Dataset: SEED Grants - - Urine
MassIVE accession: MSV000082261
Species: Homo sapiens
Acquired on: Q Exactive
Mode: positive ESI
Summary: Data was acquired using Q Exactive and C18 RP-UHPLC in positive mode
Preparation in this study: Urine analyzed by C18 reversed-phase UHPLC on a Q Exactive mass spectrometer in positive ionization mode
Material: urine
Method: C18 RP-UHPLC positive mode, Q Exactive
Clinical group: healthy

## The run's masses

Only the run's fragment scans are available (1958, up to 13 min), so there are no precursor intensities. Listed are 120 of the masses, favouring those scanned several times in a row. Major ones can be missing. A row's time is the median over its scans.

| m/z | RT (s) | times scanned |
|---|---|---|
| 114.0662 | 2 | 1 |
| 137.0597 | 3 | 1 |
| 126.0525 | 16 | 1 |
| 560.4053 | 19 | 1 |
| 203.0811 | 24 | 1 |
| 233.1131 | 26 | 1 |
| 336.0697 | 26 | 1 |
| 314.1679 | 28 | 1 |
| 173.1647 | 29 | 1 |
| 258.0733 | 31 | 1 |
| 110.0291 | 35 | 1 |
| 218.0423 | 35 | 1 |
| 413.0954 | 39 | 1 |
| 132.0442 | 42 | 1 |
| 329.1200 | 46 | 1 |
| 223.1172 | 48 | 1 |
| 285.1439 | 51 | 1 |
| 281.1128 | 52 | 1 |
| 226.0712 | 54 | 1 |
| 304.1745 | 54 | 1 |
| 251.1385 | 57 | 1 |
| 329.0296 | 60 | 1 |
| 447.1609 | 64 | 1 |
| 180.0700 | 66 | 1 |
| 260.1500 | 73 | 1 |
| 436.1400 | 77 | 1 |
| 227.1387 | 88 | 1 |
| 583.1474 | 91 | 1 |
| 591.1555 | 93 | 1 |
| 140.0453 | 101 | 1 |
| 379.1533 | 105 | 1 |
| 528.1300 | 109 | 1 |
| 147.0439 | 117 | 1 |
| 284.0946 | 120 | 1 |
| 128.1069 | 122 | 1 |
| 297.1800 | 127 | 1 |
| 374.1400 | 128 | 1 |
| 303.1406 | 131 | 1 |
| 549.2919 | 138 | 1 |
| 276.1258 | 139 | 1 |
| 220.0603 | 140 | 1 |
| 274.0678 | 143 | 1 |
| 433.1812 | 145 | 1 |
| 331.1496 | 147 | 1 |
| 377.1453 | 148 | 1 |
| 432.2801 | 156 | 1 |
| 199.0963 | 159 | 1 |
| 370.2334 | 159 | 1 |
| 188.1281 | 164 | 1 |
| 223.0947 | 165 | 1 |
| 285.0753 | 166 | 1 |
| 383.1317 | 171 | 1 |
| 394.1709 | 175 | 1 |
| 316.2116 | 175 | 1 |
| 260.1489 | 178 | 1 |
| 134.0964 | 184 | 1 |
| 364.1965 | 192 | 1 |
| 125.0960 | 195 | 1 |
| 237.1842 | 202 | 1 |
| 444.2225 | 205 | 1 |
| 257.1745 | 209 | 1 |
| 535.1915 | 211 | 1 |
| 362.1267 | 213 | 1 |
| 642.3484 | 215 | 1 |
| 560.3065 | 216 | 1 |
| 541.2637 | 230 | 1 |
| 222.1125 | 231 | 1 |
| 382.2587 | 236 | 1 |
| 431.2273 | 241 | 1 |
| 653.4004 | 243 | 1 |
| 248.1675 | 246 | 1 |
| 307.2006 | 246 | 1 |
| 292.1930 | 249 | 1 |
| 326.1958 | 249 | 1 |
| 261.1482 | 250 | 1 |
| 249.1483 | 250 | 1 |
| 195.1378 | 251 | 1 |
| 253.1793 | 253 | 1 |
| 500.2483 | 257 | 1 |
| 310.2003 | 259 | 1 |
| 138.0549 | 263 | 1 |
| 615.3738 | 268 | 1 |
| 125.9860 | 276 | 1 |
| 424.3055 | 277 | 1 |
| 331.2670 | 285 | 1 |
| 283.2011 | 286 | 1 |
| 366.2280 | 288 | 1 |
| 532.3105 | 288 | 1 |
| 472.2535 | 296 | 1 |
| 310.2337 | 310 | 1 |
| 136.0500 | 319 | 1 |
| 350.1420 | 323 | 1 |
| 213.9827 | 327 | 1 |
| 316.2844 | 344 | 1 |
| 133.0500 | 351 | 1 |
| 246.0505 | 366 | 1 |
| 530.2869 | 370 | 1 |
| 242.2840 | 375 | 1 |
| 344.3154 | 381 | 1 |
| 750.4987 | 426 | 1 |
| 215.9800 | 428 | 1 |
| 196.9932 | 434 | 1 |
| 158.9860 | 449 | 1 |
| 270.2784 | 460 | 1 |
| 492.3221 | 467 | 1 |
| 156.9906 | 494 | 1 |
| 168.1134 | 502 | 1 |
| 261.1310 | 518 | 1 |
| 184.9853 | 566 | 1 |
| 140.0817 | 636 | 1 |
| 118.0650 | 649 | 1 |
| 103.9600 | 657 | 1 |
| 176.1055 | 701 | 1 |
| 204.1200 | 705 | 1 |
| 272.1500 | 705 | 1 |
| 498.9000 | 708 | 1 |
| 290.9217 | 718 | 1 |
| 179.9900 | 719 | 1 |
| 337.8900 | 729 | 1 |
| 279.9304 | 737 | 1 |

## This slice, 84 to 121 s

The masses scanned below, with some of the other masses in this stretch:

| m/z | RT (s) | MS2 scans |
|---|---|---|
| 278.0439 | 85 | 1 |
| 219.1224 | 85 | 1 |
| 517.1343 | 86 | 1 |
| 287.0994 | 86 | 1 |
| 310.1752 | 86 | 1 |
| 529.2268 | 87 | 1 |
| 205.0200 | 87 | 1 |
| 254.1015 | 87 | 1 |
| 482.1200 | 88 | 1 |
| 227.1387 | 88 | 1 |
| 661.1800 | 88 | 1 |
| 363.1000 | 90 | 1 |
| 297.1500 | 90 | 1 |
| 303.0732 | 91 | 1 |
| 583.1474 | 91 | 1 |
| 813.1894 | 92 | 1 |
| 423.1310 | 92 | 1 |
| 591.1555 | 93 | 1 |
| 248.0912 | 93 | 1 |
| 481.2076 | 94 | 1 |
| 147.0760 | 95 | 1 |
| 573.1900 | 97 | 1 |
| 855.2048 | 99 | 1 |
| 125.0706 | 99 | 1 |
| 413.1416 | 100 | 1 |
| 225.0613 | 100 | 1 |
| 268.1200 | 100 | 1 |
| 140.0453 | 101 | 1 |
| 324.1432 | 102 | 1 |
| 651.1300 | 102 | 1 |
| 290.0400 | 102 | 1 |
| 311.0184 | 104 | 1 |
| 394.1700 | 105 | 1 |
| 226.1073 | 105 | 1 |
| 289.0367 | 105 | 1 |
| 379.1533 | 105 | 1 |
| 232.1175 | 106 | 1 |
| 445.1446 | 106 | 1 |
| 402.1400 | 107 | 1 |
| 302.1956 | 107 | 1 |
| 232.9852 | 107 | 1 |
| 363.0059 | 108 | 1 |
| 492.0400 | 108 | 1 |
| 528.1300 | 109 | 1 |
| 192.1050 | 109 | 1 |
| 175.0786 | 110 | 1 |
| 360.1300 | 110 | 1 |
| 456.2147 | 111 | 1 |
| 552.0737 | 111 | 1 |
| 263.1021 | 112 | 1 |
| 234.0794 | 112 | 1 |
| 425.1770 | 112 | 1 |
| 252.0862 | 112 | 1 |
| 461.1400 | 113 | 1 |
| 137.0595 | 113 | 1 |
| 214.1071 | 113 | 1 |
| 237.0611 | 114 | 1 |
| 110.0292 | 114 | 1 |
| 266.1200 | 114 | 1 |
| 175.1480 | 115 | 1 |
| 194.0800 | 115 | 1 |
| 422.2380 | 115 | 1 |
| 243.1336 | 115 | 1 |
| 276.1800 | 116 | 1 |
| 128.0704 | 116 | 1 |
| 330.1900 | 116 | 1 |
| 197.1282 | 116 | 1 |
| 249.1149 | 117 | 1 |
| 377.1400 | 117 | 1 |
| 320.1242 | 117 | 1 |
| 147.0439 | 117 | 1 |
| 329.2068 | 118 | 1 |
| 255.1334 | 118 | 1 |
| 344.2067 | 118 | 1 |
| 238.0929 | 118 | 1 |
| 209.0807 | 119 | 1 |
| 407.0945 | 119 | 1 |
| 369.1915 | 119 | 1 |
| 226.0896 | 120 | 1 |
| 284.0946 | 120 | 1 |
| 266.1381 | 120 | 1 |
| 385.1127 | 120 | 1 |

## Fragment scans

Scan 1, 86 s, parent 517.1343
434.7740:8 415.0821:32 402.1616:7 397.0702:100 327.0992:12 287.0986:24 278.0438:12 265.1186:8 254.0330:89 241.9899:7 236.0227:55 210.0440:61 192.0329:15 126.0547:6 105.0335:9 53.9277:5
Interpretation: Ranked ion formulas (unconfirmed): C17H31N2O12P2+, score 0.68. Top candidate: [M+H]+ of C17H30N2O12P2. Assuming C17H31N2O12P2+: assigned product ions: 397.0702 C16H19N2O6P2+, 254.0330 C7H14NO5P2+, 210.0440 C6H14NO3P2+.

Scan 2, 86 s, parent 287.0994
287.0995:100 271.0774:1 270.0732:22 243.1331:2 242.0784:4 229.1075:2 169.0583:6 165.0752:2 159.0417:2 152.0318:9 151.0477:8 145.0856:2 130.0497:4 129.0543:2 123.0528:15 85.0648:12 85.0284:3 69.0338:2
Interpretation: C13H16N2O4, seen as [M+Na]+; assigned to Phenylacetylglutamine, NC(=O)CCC(NC(=O)Cc1ccccc1)C(=O)O. Class: Carboxylic acids and derivatives.
Candidates for C13H16N2O4 [M+Na]+, with the chance of each: Phenylacetylglutamine, NC(=O)CCC(NC(=O)Cc1ccccc1)C(=O)O (0.91); other (0.09)

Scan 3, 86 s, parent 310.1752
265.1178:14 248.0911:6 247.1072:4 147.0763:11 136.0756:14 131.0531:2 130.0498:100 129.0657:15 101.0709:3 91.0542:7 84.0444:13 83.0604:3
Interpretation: Neutral losses: C2H7N to 265.1178. Tentative composition C15H24N3O4+. Class: Carboxylic acids and derivatives.

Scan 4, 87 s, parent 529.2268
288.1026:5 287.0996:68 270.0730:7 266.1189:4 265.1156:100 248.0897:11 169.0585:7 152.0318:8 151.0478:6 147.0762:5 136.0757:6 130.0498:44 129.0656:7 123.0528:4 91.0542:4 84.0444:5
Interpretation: Appears at about the same time as scan 2, and the two masses fit one molecule, C13H16N2O4, as [M+Na]+ there and [2M+H]+ here. So this ion is probably C26H33N4O8+.

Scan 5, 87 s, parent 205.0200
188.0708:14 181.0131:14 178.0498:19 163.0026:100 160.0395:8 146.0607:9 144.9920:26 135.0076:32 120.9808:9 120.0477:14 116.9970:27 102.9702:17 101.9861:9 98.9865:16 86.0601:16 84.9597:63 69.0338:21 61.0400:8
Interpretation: Reads as calcium adduct ion (CaC6H13O3S+).

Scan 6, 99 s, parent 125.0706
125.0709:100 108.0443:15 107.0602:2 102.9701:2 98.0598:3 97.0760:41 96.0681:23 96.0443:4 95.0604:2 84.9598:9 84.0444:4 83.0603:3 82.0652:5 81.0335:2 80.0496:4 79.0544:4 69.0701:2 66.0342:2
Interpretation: Fragment formulas: 108.0443 C6H6NO+, 97.0760 C5H9N2+. Ion C6H9N2O+, likely [M+H]+ of C6H8N2O; structure open.

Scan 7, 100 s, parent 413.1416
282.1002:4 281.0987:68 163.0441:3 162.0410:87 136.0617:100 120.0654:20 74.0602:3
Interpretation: Level 2: N6-Threonylcarbamoyladenosine | C15H20N6O8 | [M+H]+ | CC(O)C(NC(=O)Nc1ncnc2c1ncn2C1OC(CO)C(O)C1O)C(=O)O. Compound class: Nucleosides, nucleotides, and analogues > Purine nucleosides.

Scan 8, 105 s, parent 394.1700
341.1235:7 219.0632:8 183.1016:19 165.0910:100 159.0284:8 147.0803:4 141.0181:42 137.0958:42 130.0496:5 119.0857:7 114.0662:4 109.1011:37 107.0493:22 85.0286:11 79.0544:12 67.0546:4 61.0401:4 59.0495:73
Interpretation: Fragment formulas: 165.0910 C10H13O2+, 59.0495 C3H7O+. Ion C16H28NO10+, likely [M+NH4]+ of C16H24O10; structure open.

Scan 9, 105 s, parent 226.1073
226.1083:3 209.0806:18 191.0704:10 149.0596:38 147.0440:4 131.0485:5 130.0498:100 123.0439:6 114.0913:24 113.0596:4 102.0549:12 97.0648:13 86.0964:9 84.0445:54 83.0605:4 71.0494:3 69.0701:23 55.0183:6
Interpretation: Fragment formulas: 149.0596 C9H9O2+, 130.0498 C5H8NO3+, 114.0913 C6H12NO+, 84.0445 C4H6NO+. The ion is C11H16NO4+. Class: Carboxylic acids and derivatives.

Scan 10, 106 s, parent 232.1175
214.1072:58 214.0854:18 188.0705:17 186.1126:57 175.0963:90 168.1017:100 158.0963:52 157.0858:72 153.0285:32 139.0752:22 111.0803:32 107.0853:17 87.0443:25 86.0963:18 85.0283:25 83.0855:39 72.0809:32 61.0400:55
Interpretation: Fragment formulas: 214.1072 C10H16NO4+, 186.1126 C9H16NO3+, 175.0963 C8H15O4+, 168.1017 C9H14NO2+, 157.0858 C8H13O3+, 83.0855 C6H11+. [M+H]+ of C10H17NO5. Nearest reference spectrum Suberyl glycine, O=C(O)CCCCCCC(O)=NCC(=O)O; the fit is partial, so an isomer is as likely. (Organic acids and derivatives > Carboxylic acids and derivatives)

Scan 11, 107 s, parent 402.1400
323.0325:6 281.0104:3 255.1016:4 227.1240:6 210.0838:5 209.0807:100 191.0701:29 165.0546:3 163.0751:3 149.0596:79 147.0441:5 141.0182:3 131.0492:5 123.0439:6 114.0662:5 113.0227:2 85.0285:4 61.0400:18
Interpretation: Ion C17H24NO10+, likely [M+NH4]+ of C17H20O10; structure open.
Candidates for C17H20O10 [M+NH4]+, with the chance of each: O=C1CCC(Cc2ccc(O)c(OC3OC(C(=O)O)C(O)C(O)C3O)c2)O1 (0.18); O=C1CCC(Cc2ccc(OC3OC(C(=O)O)C(O)C(O)C3O)c(O)c2)O1 (0.10); other (0.72)

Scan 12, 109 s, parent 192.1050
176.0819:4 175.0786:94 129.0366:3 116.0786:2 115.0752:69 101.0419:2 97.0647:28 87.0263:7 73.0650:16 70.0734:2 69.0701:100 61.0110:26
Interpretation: Peaks explained: 175.0786 C8H15O2S+, 115.0752 C6H11O2+, 97.0647 C6H9O+, 69.0701 C5H9+. The ion is C8H18NO2S+.

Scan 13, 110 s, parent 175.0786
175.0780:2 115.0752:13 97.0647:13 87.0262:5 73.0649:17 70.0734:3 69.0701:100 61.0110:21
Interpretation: The ion is C8H15O2S+.

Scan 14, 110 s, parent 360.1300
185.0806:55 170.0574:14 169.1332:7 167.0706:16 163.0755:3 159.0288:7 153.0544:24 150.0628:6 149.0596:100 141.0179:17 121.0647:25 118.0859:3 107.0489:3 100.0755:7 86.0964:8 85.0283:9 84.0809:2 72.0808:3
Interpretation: Ion C15H22NO9+, likely [M+NH4]+ of C15H18O9; structure open. Class: Organooxygen compounds.
Candidates for C15H18O9 [M+NH4]+, with the chance of each: O=C(CCc1cccc(O)c1)OC1OC(C(=O)O)C(O)C(O)C1O (0.10); other (0.90)

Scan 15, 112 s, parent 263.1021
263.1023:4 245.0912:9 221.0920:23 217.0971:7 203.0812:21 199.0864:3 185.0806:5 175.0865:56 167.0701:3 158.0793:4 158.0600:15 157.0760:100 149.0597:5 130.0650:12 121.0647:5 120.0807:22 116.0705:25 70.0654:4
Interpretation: Peaks explained: 175.0865 C10H11N2O+, 157.0760 C10H9N2+. Ion C13H15N2O4+, likely [M+H]+ of C13H14N2O4; structure open. Class: Indoles and derivatives.
Candidates for C13H14N2O4 [M+H]+, with the chance of each: CC(=O)N1C(C(=O)O)CC2(O)c3ccccc3NC12 (0.40); 2-acetamido-3-(2-oxo-1,3-dihydroindol-3-yl)propanoic acid, CC(=O)NC(CC1C(=O)Nc2ccccc21)C(=O)O (0.16); other (0.44)

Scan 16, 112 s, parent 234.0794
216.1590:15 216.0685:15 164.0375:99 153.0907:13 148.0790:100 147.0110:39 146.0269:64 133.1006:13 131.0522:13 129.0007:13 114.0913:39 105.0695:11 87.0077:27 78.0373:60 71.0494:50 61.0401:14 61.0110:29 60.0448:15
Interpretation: Fragment formulas: 164.0375 C5H10NO3S+, 148.0790 C6H14NOS+, 146.0269 C5H8NO2S+, 78.0373 C2H8NS+. Ion C9H16NO4S+, likely [M+H]+ of C9H15NO4S; structure open. Class: Fatty Acyls.
Candidates for C9H15NO4S [M+H]+, with the chance of each: CC(C)C(=O)NCCSC(=O)CC(=O)O (0.26); CCCC(=O)NCCSC(=O)CC(=O)O (in silico) (0.03); other (0.71)

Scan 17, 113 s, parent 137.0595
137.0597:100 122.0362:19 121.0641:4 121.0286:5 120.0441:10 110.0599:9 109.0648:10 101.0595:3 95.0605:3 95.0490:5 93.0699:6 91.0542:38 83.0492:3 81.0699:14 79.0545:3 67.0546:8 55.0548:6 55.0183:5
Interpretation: Fragment formulas: 109.0648 C7H9O+, 91.0542 C7H7+, 81.0699 C6H9+, 67.0546 C5H7+. The ion is C8H9O2+.

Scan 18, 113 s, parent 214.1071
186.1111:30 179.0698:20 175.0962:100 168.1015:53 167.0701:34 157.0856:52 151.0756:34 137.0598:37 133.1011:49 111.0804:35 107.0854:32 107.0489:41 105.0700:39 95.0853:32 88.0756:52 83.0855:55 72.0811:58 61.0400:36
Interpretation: The ion is C10H16NO4+.

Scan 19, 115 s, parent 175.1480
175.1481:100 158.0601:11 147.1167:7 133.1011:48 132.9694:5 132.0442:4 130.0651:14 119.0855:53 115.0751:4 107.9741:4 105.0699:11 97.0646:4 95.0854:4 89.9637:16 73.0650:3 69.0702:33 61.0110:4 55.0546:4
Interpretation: The ion is C13H19+.

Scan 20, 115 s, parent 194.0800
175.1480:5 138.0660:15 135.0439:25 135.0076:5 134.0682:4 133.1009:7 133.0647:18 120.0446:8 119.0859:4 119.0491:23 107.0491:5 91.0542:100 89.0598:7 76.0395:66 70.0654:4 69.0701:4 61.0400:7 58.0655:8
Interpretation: Fragments: 91.0542 C7H7+, 76.0395 C2H6NO2+. Ion C10H12NO3+, likely [M+H]+ of C10H11NO3; structure open.
Candidates for C10H11NO3 [M+H]+, with the chance of each: Phenylacetylglycine, O=C(O)CNC(=O)Cc1ccccc1 (0.47); other (0.53)

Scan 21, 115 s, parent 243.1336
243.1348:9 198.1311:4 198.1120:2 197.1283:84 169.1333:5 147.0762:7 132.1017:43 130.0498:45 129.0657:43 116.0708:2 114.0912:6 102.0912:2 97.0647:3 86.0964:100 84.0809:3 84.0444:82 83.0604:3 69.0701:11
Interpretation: Assigned product ions: 197.1283 C10H17N2O2+, 129.0657 C5H9N2O2+, 86.0964 C5H12N+, 84.0444 C4H6NO+. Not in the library, but it fragments like Pyroglutamylvaline (CC(C)C(NC(=O)C1CCC(=O)N1)C(=O)O) offset by +14.0157 = +CH2. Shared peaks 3, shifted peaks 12. Likely C11H18N2O4, observed as [M+H]+. Reads as one more CH2 (methylated form or homolog). The scaffold is a hypothesis.

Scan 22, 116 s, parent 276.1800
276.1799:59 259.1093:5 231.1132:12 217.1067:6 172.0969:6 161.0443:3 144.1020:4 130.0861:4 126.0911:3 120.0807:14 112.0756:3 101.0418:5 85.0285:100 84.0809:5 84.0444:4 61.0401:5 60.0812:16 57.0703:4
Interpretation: Fragments: 85.0285 C4H5O2+, 60.0812 C3H10N+. acylcarnitine; CAR 6:0;O; C13H25NO5; [M+H]+.

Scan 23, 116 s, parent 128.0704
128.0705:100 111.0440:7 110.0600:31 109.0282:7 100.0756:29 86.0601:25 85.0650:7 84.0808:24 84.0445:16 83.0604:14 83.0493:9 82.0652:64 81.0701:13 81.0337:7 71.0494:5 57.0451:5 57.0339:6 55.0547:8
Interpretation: Fragments: 110.0600 C6H8NO+, 100.0756 C5H10NO+, 82.0652 C5H8N+. The ion is C6H10NO2+.

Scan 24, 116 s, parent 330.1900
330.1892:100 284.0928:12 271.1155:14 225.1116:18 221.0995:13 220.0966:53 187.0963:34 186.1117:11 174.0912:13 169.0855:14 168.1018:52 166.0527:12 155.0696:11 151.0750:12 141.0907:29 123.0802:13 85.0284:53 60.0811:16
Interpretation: Fragments: 225.1116 C12H17O4+, 187.0963 C9H15O4+, 168.1018 C9H14NO2+, 141.0907 C8H13O2+, 85.0284 C4H5O2+, 60.0811 C3H10N+. [M+H]+ of CAR 9:2;O2, C16H27NO6 (rule-based lipid annotation).

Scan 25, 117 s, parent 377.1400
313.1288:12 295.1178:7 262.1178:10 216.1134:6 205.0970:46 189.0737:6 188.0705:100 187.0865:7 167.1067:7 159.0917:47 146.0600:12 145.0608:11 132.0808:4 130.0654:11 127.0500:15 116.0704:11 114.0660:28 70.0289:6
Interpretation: Fragments with one fitting formula: 159.0917 C10H11N2+, 130.0654 C9H8N+, 127.0500 C5H7N2O2+, 116.0704 C5H10NO2+, 114.0660 C4H8N3O+. Often a marker: 159.0917 (tryptophan immonium); isomers are possible.

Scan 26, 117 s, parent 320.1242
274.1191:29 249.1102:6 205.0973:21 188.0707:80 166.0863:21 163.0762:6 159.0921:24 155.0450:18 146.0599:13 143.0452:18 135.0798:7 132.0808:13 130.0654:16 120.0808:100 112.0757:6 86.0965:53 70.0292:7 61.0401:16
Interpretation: Neutral losses: CH2O2 to 274.1191. [M+H]+ of C15H17N3O5; a weak lead is aspartyltryptophan, NC(CC(=O)O)C(=O)NC(Cc1c[nH]c2ccccc12)C(=O)O or something close to it. Class: Carboxylic acids and derivatives.
Candidates for C15H17N3O5 [M+H]+, with the chance of each: aspartyltryptophan, NC(CC(=O)O)C(=O)NC(Cc1c[nH]c2ccccc12)C(=O)O (0.19); other (0.81)

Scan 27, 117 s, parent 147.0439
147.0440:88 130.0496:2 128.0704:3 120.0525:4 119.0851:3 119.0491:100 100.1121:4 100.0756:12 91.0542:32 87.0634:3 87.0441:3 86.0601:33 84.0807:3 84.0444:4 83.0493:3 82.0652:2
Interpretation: Assigned product ions: 119.0491 C8H7O+, 91.0542 C7H7+. The ion is C9H7O2+.

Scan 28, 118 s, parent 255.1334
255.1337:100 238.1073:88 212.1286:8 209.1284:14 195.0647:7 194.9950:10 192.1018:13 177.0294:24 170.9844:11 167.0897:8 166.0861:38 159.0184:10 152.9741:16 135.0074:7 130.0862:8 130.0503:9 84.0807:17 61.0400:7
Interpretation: The ion is C12H19N2O4+.

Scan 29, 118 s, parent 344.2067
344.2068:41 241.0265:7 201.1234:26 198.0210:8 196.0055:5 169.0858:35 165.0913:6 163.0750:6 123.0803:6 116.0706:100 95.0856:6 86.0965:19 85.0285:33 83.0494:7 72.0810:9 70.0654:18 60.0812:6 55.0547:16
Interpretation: A weak lead: CAR 10:2;O2, C17H29NO6, [M+H]+.

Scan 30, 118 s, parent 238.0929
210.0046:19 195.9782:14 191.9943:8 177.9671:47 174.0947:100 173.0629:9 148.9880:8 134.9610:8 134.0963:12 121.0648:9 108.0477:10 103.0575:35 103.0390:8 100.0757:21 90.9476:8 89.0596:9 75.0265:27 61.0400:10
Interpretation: Fragments with one fitting formula: 103.0390 C4H7O3+, 100.0757 C5H10NO+, 89.0596 C4H9O2+.

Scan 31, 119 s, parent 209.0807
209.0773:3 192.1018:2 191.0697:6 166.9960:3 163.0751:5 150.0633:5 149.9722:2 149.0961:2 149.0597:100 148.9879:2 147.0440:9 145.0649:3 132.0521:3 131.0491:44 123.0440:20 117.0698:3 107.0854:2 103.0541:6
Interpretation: The ion is C11H13O4+.

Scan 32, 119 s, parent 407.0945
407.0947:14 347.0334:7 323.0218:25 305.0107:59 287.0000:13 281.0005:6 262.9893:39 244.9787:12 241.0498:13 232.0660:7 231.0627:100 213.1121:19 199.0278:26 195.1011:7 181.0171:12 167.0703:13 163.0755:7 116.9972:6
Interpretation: Neutral losses: C6H8O6 to 231.0627. Assigned ions: 287.0000 C8H8NaO10+, 241.0498 C14H9O4+, 231.0627 C11H12NaO4+, 213.1121 C11H17O4+, 195.1011 C11H15O3+, 167.0703 C9H11O3+. Ion C17H20NaO10+, likely [M+Na]+ of C17H20O10; structure open. Some main peaks are unassigned, so the spectrum may be mixed.

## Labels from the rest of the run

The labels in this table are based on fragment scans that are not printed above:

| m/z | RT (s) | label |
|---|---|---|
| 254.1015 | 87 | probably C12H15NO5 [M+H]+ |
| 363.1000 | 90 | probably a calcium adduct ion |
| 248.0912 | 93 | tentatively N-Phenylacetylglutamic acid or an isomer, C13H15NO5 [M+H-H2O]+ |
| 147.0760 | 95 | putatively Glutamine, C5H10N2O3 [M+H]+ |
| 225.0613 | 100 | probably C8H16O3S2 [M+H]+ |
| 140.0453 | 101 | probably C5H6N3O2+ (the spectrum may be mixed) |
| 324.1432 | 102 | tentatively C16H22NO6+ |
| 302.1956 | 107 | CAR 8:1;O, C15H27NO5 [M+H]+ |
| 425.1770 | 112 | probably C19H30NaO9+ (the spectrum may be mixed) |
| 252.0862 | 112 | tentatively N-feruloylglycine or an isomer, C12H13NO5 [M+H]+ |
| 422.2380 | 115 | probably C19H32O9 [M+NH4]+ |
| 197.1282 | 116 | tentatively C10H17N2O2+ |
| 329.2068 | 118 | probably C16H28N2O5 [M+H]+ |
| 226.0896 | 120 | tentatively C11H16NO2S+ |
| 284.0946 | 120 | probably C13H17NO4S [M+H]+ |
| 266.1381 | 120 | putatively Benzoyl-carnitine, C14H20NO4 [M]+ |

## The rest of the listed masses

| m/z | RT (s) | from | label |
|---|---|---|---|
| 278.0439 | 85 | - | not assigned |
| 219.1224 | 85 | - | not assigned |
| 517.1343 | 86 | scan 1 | not assigned |
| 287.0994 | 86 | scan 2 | Phenylacetylglutamine, C13H16N2O4 [M+Na]+ |
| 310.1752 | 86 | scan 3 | tentatively C15H24N3O4+ |
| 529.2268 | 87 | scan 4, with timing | probably [2M+H]+ of the molecule that gives 287.0994 (Phenylacetylglutamine) |
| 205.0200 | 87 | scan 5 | probably a calcium adduct ion |
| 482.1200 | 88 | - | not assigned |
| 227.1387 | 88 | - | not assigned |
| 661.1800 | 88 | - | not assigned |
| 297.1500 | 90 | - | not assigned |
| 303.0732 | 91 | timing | probably [M+K]+ of the molecule that gives 287.0994 (Phenylacetylglutamine) |
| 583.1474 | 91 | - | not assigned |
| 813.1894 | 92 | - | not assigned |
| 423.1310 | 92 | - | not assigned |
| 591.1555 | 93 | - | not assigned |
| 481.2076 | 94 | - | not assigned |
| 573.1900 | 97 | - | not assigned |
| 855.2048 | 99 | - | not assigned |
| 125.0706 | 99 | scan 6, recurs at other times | probably C6H8N2O [M+H]+ (perhaps background, or a peak's tail) |
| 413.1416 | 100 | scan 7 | putatively N6-Threonylcarbamoyladenosine, C15H20N6O8 [M+H]+ |
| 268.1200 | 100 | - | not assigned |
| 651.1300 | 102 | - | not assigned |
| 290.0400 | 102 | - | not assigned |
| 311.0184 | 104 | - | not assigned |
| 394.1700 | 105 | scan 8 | probably C16H24O10 [M+NH4]+ |
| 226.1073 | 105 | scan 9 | C11H16NO4+ |
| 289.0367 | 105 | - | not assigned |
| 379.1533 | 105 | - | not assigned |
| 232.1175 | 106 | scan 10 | tentatively Suberyl glycine or an isomer, C10H17NO5 [M+H]+ |
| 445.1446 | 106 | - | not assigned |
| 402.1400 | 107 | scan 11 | probably C17H20O10 [M+NH4]+ |
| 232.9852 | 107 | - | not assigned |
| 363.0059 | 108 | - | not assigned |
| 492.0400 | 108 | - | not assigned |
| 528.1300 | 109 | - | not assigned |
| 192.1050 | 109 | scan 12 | C8H18NO2S+ |
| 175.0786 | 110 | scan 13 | C8H15O2S+ |
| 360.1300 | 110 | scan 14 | probably C15H18O9 [M+NH4]+ |
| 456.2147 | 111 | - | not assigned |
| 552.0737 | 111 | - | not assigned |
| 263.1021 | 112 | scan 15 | probably C13H14N2O4 [M+H]+ |
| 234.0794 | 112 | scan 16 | probably C9H15NO4S [M+H]+ |
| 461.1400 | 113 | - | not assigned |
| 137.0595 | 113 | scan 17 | C8H9O2+ |
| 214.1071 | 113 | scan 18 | C10H16NO4+ |
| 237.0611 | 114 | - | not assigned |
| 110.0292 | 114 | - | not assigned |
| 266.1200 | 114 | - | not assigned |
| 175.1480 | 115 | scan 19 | C13H19+ |
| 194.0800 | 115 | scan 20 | probably C10H11NO3 [M+H]+ |
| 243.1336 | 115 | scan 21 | probably C11H18N2O4 [M+H]+ |
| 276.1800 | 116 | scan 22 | CAR 6:0;O, C13H25NO5 [M+H]+ |
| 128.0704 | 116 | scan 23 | C6H10NO2+ |
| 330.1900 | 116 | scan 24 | CAR 9:2;O2, C16H27NO6 [M+H]+ |
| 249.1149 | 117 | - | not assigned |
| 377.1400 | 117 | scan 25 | not assigned |
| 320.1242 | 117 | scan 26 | tentatively aspartyltryptophan or an isomer, C15H17N3O5 [M+H]+ |
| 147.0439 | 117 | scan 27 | C9H7O2+ |
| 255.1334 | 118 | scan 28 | C12H19N2O4+ |
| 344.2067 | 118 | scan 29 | tentatively CAR 10:2;O2, C17H29NO6 [M+H]+ |
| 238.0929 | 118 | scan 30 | not assigned |
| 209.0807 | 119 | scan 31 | C11H13O4+ |
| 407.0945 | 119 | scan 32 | probably C17H20O10 [M+Na]+ (the spectrum may be mixed) |
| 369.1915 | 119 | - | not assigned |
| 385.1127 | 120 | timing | probably [M+H]+ of the molecule that gives 407.0945 (C17H20O10) |

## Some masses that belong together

- At 86 s, 3 masses probably come from one molecule, Phenylacetylglutamine (C13H16N2O4): 287.0994 [M+Na]+, 303.0732 [M+K]+ and 529.2268 [2M+H]+.
- At 119 s, 2 masses probably come from one molecule, C17H20O10: 407.0945 [M+Na]+ and 385.1127 [M+H]+.